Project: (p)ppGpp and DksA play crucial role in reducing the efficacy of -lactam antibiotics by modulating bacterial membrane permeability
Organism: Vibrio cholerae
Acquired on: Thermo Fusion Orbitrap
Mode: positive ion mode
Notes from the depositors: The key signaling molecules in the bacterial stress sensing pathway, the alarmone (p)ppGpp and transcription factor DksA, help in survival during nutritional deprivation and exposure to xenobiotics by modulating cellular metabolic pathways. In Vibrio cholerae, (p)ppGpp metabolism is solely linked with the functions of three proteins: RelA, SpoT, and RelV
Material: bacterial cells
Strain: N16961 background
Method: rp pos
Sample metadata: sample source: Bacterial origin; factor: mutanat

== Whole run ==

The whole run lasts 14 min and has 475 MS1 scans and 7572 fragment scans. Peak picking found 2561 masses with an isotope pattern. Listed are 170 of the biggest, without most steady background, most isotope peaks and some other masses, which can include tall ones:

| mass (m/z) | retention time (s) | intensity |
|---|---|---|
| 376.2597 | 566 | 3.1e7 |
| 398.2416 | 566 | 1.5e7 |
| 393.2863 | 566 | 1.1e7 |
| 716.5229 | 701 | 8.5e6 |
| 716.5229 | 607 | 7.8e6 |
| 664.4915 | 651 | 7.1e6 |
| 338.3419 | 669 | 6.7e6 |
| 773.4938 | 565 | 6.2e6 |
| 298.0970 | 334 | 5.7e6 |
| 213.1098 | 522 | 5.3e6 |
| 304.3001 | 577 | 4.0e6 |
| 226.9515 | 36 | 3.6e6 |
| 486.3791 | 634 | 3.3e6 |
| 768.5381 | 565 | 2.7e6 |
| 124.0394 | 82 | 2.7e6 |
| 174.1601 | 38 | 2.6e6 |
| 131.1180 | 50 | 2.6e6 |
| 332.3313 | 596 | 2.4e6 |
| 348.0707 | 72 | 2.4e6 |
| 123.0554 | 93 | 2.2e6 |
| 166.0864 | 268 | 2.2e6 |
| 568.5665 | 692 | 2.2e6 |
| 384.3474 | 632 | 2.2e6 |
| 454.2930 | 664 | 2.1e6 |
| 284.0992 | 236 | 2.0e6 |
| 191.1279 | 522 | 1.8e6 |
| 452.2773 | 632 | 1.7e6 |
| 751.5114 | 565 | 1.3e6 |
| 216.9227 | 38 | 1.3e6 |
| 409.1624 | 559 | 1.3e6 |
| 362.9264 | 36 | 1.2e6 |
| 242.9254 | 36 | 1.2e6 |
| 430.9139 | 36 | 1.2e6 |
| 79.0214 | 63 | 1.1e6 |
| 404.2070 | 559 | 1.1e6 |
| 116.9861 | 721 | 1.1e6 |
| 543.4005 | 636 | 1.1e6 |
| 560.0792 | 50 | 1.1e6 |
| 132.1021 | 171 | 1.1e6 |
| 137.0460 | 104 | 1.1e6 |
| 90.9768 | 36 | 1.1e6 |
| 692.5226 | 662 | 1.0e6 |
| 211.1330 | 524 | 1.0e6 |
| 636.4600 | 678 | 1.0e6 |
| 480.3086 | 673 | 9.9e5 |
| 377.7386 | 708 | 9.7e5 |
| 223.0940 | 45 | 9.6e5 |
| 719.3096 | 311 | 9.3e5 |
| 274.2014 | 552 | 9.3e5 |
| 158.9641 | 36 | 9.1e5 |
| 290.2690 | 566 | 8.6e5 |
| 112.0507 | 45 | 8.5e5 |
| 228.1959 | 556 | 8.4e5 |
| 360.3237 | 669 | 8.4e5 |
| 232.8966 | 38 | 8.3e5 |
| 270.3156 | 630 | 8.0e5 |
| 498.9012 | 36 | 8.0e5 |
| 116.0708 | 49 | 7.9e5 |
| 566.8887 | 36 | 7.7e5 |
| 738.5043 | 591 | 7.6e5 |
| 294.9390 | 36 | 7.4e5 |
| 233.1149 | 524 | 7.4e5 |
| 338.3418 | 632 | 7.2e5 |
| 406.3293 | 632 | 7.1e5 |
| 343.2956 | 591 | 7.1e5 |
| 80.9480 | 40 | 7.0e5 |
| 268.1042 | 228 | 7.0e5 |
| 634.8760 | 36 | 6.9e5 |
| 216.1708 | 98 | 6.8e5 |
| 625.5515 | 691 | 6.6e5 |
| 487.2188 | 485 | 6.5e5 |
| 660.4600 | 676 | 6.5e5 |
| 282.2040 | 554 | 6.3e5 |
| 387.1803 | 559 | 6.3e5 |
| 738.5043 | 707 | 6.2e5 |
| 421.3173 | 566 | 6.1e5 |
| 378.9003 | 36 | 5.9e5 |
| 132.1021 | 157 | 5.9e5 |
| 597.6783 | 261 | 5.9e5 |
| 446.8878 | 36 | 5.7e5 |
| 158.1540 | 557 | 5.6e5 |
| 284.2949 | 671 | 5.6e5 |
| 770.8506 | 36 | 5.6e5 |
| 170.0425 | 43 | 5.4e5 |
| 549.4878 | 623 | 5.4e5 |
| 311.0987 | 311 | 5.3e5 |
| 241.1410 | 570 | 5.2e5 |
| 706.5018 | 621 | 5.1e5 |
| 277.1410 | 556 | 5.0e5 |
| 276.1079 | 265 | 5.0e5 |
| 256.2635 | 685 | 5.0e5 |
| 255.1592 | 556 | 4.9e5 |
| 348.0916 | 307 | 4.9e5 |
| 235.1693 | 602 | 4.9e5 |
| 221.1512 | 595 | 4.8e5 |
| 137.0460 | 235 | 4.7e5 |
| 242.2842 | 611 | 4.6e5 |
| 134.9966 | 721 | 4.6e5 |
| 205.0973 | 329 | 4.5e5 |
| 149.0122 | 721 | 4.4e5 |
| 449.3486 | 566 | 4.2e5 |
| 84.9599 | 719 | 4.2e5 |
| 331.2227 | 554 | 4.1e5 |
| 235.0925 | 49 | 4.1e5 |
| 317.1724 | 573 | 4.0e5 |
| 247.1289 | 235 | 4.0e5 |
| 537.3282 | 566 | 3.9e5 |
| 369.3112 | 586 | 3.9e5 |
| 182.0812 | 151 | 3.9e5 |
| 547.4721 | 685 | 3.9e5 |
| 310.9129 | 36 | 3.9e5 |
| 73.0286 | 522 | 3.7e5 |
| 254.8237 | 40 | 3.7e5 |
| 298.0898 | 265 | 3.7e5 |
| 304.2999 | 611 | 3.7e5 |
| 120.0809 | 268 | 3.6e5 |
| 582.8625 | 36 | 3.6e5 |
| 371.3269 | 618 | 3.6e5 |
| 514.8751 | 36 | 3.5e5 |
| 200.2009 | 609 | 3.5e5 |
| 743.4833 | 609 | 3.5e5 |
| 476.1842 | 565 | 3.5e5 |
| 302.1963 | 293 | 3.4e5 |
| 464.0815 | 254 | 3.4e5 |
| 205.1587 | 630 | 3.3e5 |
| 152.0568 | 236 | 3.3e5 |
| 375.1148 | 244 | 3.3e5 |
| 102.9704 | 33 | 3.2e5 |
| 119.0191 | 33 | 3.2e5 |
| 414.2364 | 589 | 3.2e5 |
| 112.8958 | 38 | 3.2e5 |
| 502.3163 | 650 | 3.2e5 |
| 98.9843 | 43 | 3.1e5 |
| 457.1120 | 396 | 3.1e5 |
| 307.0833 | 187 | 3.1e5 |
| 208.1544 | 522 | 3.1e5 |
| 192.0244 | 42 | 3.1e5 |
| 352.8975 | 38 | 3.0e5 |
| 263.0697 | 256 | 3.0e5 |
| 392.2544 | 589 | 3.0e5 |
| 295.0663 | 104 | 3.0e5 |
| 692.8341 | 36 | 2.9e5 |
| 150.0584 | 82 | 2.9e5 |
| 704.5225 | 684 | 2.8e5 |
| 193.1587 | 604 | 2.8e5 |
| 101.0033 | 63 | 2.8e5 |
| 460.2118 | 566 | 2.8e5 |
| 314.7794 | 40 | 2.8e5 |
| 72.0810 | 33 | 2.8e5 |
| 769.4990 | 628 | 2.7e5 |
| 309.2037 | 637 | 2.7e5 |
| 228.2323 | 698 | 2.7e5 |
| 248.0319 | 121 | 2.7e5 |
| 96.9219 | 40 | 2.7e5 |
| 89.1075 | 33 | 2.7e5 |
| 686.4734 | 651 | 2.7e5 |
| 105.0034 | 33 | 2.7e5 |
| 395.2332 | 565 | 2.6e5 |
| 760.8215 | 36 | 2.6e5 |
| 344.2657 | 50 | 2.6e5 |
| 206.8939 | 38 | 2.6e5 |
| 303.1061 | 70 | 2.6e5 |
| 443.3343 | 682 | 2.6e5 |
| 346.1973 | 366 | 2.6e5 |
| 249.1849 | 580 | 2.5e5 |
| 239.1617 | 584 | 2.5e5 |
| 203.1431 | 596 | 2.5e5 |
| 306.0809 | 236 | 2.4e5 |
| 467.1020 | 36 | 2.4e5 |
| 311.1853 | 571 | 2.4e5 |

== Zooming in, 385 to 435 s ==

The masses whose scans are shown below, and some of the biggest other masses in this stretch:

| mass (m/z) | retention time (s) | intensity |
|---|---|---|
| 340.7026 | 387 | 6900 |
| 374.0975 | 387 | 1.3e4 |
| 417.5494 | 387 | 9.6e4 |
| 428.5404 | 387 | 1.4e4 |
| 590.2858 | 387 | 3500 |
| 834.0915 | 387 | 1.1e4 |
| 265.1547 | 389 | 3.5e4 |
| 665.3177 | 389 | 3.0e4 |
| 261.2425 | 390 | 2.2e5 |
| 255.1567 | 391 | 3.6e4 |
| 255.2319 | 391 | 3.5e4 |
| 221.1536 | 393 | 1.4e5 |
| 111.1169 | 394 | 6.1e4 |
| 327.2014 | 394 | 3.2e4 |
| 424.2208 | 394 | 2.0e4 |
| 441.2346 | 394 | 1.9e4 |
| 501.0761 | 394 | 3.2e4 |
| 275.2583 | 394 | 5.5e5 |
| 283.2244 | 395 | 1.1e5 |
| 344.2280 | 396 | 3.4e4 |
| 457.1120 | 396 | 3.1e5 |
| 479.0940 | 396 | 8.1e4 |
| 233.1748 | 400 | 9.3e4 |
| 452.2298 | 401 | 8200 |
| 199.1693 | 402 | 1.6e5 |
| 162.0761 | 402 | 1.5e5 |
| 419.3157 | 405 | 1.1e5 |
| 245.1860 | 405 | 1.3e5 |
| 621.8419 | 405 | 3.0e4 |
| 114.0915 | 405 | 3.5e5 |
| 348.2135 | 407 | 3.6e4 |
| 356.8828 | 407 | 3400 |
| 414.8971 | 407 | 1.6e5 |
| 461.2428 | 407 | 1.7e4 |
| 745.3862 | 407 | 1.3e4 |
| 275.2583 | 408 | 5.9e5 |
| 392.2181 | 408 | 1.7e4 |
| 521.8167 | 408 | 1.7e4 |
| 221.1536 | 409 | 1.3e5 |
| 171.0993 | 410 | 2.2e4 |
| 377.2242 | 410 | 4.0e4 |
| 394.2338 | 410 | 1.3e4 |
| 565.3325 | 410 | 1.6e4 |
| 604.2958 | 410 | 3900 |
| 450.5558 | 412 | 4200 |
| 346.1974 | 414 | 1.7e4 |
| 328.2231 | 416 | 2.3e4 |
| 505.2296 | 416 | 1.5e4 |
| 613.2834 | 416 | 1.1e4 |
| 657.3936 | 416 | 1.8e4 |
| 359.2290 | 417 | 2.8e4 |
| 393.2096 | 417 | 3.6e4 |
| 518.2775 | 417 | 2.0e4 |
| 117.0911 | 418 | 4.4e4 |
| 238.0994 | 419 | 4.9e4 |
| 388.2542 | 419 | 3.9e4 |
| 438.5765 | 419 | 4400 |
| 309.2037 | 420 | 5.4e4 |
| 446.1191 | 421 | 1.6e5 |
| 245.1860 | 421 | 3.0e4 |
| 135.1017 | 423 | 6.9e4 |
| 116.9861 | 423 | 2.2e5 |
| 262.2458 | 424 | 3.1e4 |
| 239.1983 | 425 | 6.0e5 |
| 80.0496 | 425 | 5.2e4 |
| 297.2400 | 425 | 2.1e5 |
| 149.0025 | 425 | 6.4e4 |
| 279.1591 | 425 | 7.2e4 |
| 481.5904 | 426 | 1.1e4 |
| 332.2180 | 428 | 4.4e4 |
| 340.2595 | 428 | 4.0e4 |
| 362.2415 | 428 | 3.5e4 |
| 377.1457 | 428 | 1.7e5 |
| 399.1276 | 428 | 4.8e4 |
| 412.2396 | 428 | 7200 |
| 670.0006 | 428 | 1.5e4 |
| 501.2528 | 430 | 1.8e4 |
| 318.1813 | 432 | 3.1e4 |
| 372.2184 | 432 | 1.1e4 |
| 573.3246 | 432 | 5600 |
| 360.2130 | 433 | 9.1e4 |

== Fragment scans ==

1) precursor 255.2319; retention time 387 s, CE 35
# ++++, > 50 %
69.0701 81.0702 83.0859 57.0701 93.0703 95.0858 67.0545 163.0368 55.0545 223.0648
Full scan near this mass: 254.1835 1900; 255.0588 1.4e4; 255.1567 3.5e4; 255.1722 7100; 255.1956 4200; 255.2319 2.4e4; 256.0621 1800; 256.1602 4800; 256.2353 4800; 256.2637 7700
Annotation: Ion formula C16H31O2+; adduct and structure open. Class: Fatty Acyls.
Peak assignments:
95.0858 C7H11+ loss of C9H20O2
93.0703 C7H9+
83.0859 C6H11+ loss of C10H20O2
81.0702 C6H9+ loss of C10H22O2
69.0701 C5H9+ loss of C11H22O2
67.0545 C5H7+ loss of C11H24O2
57.0701 C4H9+ loss of C12H22O2
55.0545 C4H7+

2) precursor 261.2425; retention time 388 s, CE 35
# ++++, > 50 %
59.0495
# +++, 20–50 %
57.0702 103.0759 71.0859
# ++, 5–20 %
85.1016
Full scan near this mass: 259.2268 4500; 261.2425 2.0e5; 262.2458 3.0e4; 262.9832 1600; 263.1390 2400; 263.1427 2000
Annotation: Ion C15H33O3+, likely [M+H]+ of C15H32O3; structure open.
Possible structures for C15H32O3 [M+H]+ (probability):
1-[2-(2-methoxyethoxy)ethoxy]decane, CCCCCCCCCCOCCOCCOC (45%)
not listed (55%)
Peak assignments:
103.0759 C5H11O2+ loss of C10H22O
85.1016 C6H13+ loss of C9H20O3
71.0859 C5H11+ loss of C10H22O3
59.0495 C3H7O+
57.0702 C4H9+

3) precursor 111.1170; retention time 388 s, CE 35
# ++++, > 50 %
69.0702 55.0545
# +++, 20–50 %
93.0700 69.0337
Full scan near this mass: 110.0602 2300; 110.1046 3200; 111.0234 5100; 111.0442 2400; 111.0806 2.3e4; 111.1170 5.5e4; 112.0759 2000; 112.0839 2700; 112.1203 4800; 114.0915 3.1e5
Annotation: Ion formula C8H15+; adduct and structure open.
Peak assignments:
69.0702 C5H9+ loss of C3H6
55.0545 C4H7+ loss of C4H8

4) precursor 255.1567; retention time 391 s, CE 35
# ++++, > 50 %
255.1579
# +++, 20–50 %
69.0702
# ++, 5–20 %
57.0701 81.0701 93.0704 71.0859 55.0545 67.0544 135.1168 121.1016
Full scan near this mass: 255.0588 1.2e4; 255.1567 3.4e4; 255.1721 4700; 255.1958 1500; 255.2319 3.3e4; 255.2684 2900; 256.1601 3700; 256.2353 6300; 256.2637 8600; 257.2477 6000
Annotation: Ion formula C12H24NaO4+; adduct and structure open. This ion alone may not settle the call.
Peak assignments:
255.1579 C12H24NaO4+ precursor
135.1168 C10H15+
121.1016 C9H13+
93.0704 C7H9+
81.0701 C6H9+
71.0859 C5H11+ loss of C7H13NaO4
69.0702 C5H9+ loss of C7H15NaO4
67.0544 C5H7+
57.0701 C4H9+ loss of C8H15NaO4
55.0545 C4H7+

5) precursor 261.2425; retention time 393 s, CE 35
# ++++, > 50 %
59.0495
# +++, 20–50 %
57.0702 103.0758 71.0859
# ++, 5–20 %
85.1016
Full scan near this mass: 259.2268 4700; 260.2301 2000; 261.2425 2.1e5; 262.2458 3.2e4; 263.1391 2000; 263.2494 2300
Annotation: Ion C15H33O3+, likely [M+H]+ of C15H32O3; structure open. Class: Organooxygen compounds.
Possible structures for C15H32O3 [M+H]+ (probability):
1-[2-(2-methoxyethoxy)ethoxy]decane, CCCCCCCCCCOCCOCCOC (45%)
not listed (55%)
Peak assignments:
103.0758 C5H11O2+ loss of C10H22O
85.1016 C6H13+ loss of C9H20O3
71.0859 C5H11+ loss of C10H22O3
59.0495 C3H7O+
57.0702 C4H9+

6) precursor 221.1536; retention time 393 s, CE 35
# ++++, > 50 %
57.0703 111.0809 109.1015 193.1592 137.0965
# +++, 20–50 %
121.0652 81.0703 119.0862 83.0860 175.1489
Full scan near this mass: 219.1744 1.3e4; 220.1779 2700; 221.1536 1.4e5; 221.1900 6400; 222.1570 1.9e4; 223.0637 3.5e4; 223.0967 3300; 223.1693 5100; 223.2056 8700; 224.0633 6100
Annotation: Ion formula C14H21O2+; adduct and structure open.
Peak assignments:
193.1592 C13H21O+ loss of CO
175.1489 C13H19+ loss of CH2O2
137.0965 C9H13O+ loss of C5H8O
121.0652 C8H9O+ loss of C6H12O
119.0862 C9H11+ loss of C5H10O2
111.0809 C7H11O+ loss of C7H10O
109.1015 C8H13+ loss of C6H8O2
83.0860 C6H11+ loss of C8H10O2
81.0703 C6H9+ loss of C8H12O2
57.0703 C4H9+ loss of C10H12O2

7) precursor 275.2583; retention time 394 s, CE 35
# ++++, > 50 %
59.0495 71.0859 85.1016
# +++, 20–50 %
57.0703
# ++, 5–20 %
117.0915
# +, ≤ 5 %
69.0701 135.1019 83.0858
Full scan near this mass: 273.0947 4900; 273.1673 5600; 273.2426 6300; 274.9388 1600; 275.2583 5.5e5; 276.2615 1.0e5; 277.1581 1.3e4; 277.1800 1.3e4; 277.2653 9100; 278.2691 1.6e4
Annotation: Ion C16H35O3+, likely [M+H]+ of C16H34O3; structure open.
Possible structures for C16H34O3 [M+H]+ (probability):
1-(1-decoxypropan-2-yloxy)propan-2-ol, CCCCCCCCCCOCC(C)OCC(C)O (11%)
CC(C)CCCC(C)CCOCC(C)OCC(C)O (in silico) (8%)
not listed (81%)
Peak assignments:
117.0915 C6H13O2+ loss of C10H22O
85.1016 C6H13+ loss of C10H22O3
71.0859 C5H11+
59.0495 C3H7O+
57.0703 C4H9+

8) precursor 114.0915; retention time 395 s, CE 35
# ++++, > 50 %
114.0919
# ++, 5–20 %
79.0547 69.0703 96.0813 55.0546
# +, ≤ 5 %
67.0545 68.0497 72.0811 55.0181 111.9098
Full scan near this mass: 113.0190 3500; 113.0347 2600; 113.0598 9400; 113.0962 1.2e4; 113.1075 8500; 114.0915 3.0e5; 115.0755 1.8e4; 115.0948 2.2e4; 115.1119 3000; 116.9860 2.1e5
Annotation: Ion formula C6H12NO+; adduct and structure open.
Peak assignments:
114.0919 C6H12NO+ precursor
96.0813 C6H10N+ loss of H2O
79.0547 C6H7+ loss of H2O + NH3
72.0811 C4H10N+ loss of C2H2O
69.0703 C5H9+ loss of CH3NO
68.0497 C4H6N+ loss of C2H6O
67.0545 C5H7+ loss of CH5NO
55.0546 C4H7+ loss of C2H5NO
55.0181 C3H3O+ loss of C3H9N

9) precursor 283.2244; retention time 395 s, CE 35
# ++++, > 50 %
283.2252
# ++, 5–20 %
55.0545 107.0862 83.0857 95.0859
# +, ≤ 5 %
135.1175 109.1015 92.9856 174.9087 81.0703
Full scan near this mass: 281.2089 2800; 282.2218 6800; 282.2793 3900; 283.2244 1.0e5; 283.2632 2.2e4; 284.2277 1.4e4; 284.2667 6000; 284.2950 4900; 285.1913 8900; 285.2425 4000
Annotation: Ion C15H32NaO3+, likely [M+Na]+ of C15H32O3; structure open. Class: Organooxygen compounds. This ion alone may not settle the call.
Peak assignments:
283.2252 C15H32NaO3+ precursor
135.1175 C10H15+
109.1015 C8H13+
107.0862 C8H11+
95.0859 C7H11+
83.0857 C6H11+
81.0703 C6H9+
55.0545 C4H7+

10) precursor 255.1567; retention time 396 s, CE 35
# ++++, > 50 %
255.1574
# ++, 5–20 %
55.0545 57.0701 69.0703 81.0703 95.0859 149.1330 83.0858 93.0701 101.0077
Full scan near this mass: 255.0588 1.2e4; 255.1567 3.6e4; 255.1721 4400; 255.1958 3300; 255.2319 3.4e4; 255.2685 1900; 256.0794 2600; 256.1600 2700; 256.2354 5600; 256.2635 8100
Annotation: Ion formula C12H24NaO4+; adduct and structure open. This ion alone may not settle the call.
Peak assignments:
255.1574 C12H24NaO4+ precursor
149.1330 C11H17+
95.0859 C7H11+
93.0701 C7H9+
83.0858 C6H11+ loss of C6H13NaO4
81.0703 C6H9+
69.0703 C5H9+ loss of C7H15NaO4
57.0701 C4H9+ loss of C8H15NaO4
55.0545 C4H7+

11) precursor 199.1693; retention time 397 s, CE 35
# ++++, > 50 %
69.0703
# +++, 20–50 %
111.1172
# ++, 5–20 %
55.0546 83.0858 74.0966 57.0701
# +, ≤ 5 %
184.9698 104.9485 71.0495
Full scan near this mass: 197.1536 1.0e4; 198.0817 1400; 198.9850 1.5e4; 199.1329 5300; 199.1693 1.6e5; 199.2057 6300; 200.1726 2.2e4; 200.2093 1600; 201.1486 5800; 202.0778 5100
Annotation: Ion formula C12H23O2+; adduct and structure open.
Peak assignments:
111.1172 C8H15+ loss of C4H8O2
83.0858 C6H11+ loss of C6H12O2
69.0703 C5H9+ loss of C7H14O2
57.0701 C4H9+ loss of C8H14O2
55.0546 C4H7+ loss of C8H16O2

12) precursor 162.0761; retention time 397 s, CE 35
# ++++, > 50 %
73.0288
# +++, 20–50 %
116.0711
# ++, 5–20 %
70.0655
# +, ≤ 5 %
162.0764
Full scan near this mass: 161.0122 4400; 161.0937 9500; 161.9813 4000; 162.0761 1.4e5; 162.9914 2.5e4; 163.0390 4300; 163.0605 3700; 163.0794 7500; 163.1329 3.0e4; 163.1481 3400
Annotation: Ion formula C6H12NO4+; adduct and structure open.
Peak assignments:
162.0764 C6H12NO4+ precursor
116.0711 C5H10NO2+ loss of CH2O2
73.0288 C3H5O2+ loss of C3H7NO2
70.0655 C4H8N+ loss of C2H4O4

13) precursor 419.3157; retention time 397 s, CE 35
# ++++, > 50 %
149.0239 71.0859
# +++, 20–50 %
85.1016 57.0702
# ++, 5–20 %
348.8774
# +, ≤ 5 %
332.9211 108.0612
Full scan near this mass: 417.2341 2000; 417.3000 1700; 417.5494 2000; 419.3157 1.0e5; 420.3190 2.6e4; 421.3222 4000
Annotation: Formula only (level 4): C26H42O4, [M+H]+.
Peak assignments:
149.0239 C8H5O3+
85.1016 C6H13+
71.0859 C5H11+
57.0702 C4H9+

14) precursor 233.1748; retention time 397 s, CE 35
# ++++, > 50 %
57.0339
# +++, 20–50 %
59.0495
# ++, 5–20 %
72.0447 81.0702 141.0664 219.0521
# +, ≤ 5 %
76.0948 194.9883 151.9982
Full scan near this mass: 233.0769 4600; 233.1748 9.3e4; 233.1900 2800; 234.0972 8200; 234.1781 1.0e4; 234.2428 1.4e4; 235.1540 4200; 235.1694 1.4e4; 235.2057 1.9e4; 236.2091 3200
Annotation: Ion formula C12H25O4+; adduct and structure open.
Possible structures (probability):
C=CCOCC(C)OCC(C)OCC(C)O as [M+H]+ (5%)
Tetrapropylene glycol, CC(O)COC(C)COC(C)COC(C)CO as [M+H-H2O]+ (5%)
not listed (90%)
Peak assignments:
81.0702 C6H9+
59.0495 C3H7O+ loss of C9H18O3
57.0339 C3H5O+ loss of C9H20O3

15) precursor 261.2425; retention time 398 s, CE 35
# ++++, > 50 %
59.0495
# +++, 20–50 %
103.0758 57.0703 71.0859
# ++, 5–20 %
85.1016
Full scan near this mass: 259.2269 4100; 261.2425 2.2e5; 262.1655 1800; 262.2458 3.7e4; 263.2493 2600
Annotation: Ion C15H33O3+, likely [M+H]+ of C15H32O3; structure open. Class: Organooxygen compounds.
Possible structures for C15H32O3 [M+H]+ (probability):
1-[2-(2-methoxyethoxy)ethoxy]decane, CCCCCCCCCCOCCOCCOC (45%)
not listed (55%)
Peak assignments:
103.0758 C5H11O2+ loss of C10H22O
85.1016 C6H13+ loss of C9H20O3
71.0859 C5H11+ loss of C10H22O3
59.0495 C3H7O+
57.0703 C4H9+

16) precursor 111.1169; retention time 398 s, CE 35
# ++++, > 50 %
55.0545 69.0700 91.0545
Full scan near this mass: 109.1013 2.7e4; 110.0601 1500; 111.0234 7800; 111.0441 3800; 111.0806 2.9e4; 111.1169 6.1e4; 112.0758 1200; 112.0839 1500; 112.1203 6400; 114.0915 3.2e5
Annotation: Ion formula C8H15+; adduct and structure open.
Peak assignments:
69.0700 C5H9+ loss of C3H6
55.0545 C4H7+ loss of C4H8

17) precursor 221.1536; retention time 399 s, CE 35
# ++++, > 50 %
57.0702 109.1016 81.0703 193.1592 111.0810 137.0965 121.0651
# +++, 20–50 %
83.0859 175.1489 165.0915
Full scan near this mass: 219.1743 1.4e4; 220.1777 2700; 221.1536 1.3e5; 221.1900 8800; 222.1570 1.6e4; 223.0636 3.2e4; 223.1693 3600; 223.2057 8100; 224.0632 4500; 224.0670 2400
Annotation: Ion formula C14H21O2+; adduct and structure open.
Peak assignments:
193.1592 C13H21O+ loss of CO
175.1489 C13H19+ loss of CH2O2
165.0915 C10H13O2+ loss of C4H8
137.0965 C9H13O+ loss of C5H8O
121.0651 C8H9O+ loss of C6H12O
111.0810 C7H11O+ loss of C7H10O
109.1016 C8H13+ loss of C6H8O2
83.0859 C6H11+ loss of C8H10O2
81.0703 C6H9+ loss of C8H12O2
57.0702 C4H9+ loss of C10H12O2

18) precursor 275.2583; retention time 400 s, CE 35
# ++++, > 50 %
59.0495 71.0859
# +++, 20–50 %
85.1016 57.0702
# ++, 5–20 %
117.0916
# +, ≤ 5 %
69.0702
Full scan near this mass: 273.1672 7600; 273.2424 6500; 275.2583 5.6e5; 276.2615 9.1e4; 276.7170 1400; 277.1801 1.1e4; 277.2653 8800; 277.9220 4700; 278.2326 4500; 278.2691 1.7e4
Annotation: Ion C16H35O3+, likely [M+H]+ of C16H34O3; structure open.
Possible structures for C16H34O3 [M+H]+ (probability):
1-(1-decoxypropan-2-yloxy)propan-2-ol, CCCCCCCCCCOCC(C)OCC(C)O (11%)
CC(C)CCCC(C)CCOCC(C)OCC(C)O (in silico) (8%)
not listed (81%)
Peak assignments:
117.0916 C6H13O2+ loss of C10H22O
85.1016 C6H13+ loss of C10H22O3
71.0859 C5H11+
69.0702 C5H9+
59.0495 C3H7O+
57.0702 C4H9+

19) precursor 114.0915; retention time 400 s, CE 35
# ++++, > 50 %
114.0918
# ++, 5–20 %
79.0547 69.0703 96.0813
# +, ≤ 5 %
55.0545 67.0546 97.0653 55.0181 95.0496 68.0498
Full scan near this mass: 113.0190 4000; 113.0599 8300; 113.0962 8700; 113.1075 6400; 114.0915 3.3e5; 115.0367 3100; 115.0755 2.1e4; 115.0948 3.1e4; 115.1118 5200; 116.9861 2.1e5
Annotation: Ion formula C6H12NO+; adduct and structure open.
Peak assignments:
114.0918 C6H12NO+ precursor
97.0653 C6H9O+ loss of NH3
96.0813 C6H10N+ loss of H2O
79.0547 C6H7+ loss of H2O + NH3
69.0703 C5H9+ loss of CH3NO
68.0498 C4H6N+ loss of C2H6O
67.0546 C5H7+ loss of CH5NO
55.0545 C4H7+ loss of C2H5NO
55.0181 C3H3O+ loss of C3H9N

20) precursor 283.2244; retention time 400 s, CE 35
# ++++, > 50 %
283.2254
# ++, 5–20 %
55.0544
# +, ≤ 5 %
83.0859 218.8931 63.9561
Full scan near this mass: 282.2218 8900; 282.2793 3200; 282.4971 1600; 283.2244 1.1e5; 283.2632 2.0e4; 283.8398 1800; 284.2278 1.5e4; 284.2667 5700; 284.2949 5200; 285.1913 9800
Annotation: Ion C15H32NaO3+, likely [M+Na]+ of C15H32O3; structure open. Class: Organooxygen compounds. This ion alone may not settle the call.
Peak assignments:
283.2254 C15H32NaO3+ precursor
83.0859 C6H11+
55.0544 C4H7+

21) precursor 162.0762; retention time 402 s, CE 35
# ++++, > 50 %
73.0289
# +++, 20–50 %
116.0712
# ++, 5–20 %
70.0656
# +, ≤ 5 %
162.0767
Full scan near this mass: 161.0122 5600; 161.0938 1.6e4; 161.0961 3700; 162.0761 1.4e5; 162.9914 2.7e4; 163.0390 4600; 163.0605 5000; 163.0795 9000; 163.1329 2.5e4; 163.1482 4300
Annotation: Ion formula C6H12NO4+; adduct and structure open.
Peak assignments:
162.0767 C6H12NO4+ precursor
116.0712 C5H10NO2+ loss of CH2O2
73.0289 C3H5O2+ loss of C3H7NO2
70.0656 C4H8N+ loss of C2H4O4

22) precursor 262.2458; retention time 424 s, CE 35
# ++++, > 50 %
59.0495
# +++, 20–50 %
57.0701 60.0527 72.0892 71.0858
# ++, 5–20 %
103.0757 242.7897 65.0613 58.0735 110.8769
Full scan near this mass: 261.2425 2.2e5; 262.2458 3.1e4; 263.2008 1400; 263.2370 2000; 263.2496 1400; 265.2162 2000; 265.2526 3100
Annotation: Ion C15H33O3+, likely [M+H]+ of C15H32O3; structure open. Class: Organooxygen compounds. The selected precursor is its M+1 isotope peak.

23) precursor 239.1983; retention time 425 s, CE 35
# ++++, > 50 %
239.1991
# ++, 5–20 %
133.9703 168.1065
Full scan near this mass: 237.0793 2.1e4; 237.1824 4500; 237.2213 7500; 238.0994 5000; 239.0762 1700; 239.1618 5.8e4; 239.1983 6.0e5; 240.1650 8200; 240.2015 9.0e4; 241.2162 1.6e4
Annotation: Reads as siloxane background ion. A better scan would help confirm this.

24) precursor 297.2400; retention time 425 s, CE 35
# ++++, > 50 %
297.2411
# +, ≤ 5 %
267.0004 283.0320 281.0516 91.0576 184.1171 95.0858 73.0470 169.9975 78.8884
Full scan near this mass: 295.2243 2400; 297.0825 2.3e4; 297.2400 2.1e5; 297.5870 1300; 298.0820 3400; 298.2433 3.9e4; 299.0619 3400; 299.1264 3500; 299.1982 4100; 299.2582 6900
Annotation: Ion formula C16H34NaO3+; adduct and structure open. This ion alone may not settle the call.

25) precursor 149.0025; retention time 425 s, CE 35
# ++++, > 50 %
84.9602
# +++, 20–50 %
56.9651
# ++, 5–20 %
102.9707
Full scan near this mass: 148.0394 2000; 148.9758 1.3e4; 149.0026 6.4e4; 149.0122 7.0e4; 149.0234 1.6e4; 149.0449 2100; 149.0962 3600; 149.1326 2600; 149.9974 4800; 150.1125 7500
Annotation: Likely calcium adduct ion: CaC5H5N2O+. The spectrum may be mixed.

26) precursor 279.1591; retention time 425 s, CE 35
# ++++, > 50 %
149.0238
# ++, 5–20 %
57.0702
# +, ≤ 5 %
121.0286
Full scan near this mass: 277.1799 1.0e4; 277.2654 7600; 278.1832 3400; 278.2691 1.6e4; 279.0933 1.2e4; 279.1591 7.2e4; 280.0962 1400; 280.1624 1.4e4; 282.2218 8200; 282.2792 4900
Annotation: Likely Dibutyl phthalate, CCCCOC(=O)c1ccccc1C(=O)OCCCC or a close isomer (C16H22O4, [M+H]+).
Peak assignments:
149.0238 C8H5O3+ loss of C8H18O
57.0702 C4H9+

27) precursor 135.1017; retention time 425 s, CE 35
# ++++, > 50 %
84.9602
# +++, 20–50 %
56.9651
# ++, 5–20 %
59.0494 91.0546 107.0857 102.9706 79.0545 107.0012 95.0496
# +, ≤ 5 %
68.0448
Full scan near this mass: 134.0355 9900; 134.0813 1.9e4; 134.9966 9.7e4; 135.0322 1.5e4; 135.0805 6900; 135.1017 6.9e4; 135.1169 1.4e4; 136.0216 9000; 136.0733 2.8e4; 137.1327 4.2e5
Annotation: Tentative composition C6H15O3+. Some main peaks are unassigned, so the spectrum may be mixed. The spectrum may be mixed.

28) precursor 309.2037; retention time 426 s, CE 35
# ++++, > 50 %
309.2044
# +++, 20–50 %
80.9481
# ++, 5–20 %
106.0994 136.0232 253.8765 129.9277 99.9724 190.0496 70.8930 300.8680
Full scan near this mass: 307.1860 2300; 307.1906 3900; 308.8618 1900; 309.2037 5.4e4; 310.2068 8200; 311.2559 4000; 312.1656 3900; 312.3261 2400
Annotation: Ion formula C16H30NaO4+; adduct and structure open. This ion alone may not settle the call. Some main peaks are unassigned, so the spectrum may be mixed.

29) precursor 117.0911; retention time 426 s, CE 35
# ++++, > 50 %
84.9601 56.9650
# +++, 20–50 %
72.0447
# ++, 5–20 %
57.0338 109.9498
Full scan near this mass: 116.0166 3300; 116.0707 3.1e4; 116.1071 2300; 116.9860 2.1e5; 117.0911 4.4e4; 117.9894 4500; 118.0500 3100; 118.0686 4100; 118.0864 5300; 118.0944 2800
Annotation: Ion C6H13O2+, likely [M+H]+ of C6H12O2; structure open. Some main peaks are unassigned, so the spectrum may be mixed. The spectrum may be mixed.

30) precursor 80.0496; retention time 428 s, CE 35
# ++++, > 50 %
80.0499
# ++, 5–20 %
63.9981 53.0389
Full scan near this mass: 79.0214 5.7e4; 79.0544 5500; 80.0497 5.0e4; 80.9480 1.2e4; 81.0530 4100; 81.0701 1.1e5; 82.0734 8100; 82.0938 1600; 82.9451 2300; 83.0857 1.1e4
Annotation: Tentative composition C5H6N+.

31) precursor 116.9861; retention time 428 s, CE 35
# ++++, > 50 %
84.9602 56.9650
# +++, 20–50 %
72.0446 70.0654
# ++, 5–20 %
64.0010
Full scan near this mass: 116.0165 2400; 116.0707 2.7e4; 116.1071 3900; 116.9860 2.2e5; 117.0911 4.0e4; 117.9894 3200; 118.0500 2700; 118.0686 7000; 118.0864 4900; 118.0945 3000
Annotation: Reads as inorganic or metal-containing ion. A better scan would help confirm this.

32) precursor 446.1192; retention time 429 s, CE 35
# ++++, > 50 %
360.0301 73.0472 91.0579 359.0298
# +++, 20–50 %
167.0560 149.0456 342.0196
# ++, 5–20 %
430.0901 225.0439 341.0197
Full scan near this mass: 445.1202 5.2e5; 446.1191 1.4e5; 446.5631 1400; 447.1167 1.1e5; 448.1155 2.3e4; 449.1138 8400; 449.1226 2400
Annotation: Reads as siloxane background ion.

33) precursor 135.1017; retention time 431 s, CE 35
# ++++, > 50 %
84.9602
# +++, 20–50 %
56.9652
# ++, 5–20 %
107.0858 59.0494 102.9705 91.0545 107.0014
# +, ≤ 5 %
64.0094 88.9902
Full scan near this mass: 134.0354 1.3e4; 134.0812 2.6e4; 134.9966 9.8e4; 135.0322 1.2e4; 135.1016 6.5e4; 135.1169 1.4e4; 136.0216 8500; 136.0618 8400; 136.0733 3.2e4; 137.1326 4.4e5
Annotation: Tentative composition C6H15O3+. Some main peaks are unassigned, so the spectrum may be mixed. The spectrum may be mixed.

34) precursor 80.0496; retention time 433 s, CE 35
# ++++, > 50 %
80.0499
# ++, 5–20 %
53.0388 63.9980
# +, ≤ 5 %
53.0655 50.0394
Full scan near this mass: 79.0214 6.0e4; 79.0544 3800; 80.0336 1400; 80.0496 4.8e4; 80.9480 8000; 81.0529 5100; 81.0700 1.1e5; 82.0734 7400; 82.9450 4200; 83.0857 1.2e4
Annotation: Ion formula C5H6N+; adduct and structure open.

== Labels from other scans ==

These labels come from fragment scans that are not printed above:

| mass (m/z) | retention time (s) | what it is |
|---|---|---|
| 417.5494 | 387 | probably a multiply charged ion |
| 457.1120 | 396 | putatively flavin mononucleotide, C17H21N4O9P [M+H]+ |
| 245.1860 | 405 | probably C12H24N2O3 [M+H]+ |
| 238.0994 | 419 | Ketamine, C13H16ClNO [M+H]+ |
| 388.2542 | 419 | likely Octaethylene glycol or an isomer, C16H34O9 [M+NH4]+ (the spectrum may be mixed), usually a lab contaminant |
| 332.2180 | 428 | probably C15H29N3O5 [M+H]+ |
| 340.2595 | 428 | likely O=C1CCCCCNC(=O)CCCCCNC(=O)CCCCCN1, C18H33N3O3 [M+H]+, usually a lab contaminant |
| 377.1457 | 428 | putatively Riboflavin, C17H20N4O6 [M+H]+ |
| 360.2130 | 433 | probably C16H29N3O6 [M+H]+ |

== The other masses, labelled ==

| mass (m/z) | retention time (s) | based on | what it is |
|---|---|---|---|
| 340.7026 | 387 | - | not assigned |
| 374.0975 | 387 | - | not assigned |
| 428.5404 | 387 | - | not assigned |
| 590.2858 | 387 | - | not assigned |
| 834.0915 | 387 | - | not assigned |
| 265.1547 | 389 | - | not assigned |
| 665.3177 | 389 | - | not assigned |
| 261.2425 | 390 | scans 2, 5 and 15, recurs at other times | probably C15H32O3 [M+H]+ (perhaps background, or a peak's tail) |
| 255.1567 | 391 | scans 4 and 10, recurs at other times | probably C12H24NaO4+ (perhaps background, or a peak's tail) |
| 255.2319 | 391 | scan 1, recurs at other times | C16H31O2+ (perhaps background, or a peak's tail) |
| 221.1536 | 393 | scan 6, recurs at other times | C14H21O2+ (perhaps background, or a peak's tail) |
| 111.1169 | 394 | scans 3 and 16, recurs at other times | C8H15+ (perhaps background, or a peak's tail) |
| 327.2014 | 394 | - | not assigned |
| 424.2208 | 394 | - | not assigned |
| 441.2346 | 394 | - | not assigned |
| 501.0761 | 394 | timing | probably [M+2Na-H]+ of the molecule that gives 457.1120 (putatively flavin mononucleotide) |
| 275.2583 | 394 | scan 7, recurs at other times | probably C16H34O3 [M+H]+ (perhaps background, or a peak's tail) |
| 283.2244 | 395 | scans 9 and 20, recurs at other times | probably C15H32O3 [M+Na]+ (perhaps background, or a peak's tail) |
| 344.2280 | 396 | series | likely a PEG-type polymer or detergent, in a series 44.026 Da apart in neutral mass |
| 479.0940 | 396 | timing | probably [M+Na]+ of the molecule that gives 457.1120 (putatively flavin mononucleotide) |
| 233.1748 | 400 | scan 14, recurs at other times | C12H25O4+ (perhaps background, or a peak's tail) |
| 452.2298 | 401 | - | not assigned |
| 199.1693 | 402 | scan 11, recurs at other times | C12H23O2+ (perhaps background, or a peak's tail) |
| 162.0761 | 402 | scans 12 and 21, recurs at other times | C6H12NO4+ (perhaps background, or a peak's tail) |
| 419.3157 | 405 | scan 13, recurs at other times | probably C26H42O4 [M+H]+ (perhaps background, or a peak's tail) |
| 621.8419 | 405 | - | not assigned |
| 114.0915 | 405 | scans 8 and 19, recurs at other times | C6H12NO+ (perhaps background, or a peak's tail) |
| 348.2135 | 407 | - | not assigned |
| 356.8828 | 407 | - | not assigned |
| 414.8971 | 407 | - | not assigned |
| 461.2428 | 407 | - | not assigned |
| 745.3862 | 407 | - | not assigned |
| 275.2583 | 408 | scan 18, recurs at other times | probably C16H34O3 [M+H]+ (perhaps background, or a peak's tail) |
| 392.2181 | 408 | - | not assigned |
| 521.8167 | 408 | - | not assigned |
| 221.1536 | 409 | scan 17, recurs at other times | C14H21O2+ (perhaps background, or a peak's tail) |
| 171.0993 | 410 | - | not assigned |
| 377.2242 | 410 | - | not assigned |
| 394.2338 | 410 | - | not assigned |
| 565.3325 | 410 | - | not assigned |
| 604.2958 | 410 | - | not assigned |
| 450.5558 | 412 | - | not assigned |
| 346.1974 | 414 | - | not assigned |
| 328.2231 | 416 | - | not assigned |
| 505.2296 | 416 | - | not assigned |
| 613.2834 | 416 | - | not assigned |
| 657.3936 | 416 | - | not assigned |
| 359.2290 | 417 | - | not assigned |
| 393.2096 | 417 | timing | probably [M+Na]+ of the molecule that gives 388.2542 (likely Octaethylene glycol or an isomer), usually a lab contaminant |
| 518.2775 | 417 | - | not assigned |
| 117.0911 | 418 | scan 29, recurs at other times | probably C6H12O2 [M+H]+ (the spectrum may be mixed) (perhaps background, or a peak's tail) |
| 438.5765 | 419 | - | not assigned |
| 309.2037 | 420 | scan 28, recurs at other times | probably C16H30NaO4+ (the spectrum may be mixed) (perhaps background, or a peak's tail) |
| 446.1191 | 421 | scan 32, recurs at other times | probably a siloxane background ion (perhaps background, or a peak's tail) |
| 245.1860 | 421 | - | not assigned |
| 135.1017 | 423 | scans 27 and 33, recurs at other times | tentatively C6H15O3+ (the spectrum may be mixed) (perhaps background, or a peak's tail) |
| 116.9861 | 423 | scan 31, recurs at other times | probably an inorganic or metal-containing ion (perhaps background, or a peak's tail) |
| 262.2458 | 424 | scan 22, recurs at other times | perhaps an isotope peak of C15H33O3+ (perhaps background, or a peak's tail) |
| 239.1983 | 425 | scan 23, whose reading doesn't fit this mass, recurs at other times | not assigned (perhaps background, or a peak's tail) |
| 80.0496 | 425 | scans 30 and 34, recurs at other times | tentatively C5H6N+ (perhaps background, or a peak's tail) |
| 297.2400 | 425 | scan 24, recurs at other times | probably C16H34NaO3+ (perhaps background, or a peak's tail) |
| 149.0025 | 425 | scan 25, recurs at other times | probably a calcium adduct ion (perhaps background, or a peak's tail) |
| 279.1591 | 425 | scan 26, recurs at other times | likely Dibutyl phthalate or an isomer, C16H22O4 [M+H]+, usually a lab contaminant (perhaps background, or a peak's tail) |
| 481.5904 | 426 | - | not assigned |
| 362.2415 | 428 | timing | probably [M+Na]+ of the molecule that gives 340.2595 (likely O=C1CCCCCNC(=O)CCCCCNC(=O)CCCCCN1), usually a lab contaminant |
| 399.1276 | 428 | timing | probably [M+Na]+ of the molecule that gives 377.1457 (putatively Riboflavin) |
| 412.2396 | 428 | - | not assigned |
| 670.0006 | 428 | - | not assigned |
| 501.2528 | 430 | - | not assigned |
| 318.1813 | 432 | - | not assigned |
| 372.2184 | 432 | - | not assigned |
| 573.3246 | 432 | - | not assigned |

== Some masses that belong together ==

- At 396 s, 3 masses probably come from one molecule, putatively flavin mononucleotide (C17H21N4O9P): 457.1120 [M+H]+, 479.0940 [M+Na]+ and 501.0761 [M+2Na-H]+.
- At 419 s, 2 masses probably come from one molecule, likely Octaethylene glycol or an isomer (C16H34O9), usually a lab contaminant: 388.2542 [M+NH4]+ and 393.2096 [M+Na]+.
- At 428 s, 2 masses probably come from one molecule, putatively Riboflavin (C17H20N4O6): 377.1457 [M+H]+ and 399.1276 [M+Na]+.
- At 428 s, 2 masses probably come from one molecule, likely O=C1CCCCCNC(=O)CCCCCNC(=O)CCCCCN1 (C18H33N3O3), usually a lab contaminant: 340.2595 [M+H]+ and 362.2415 [M+Na]+.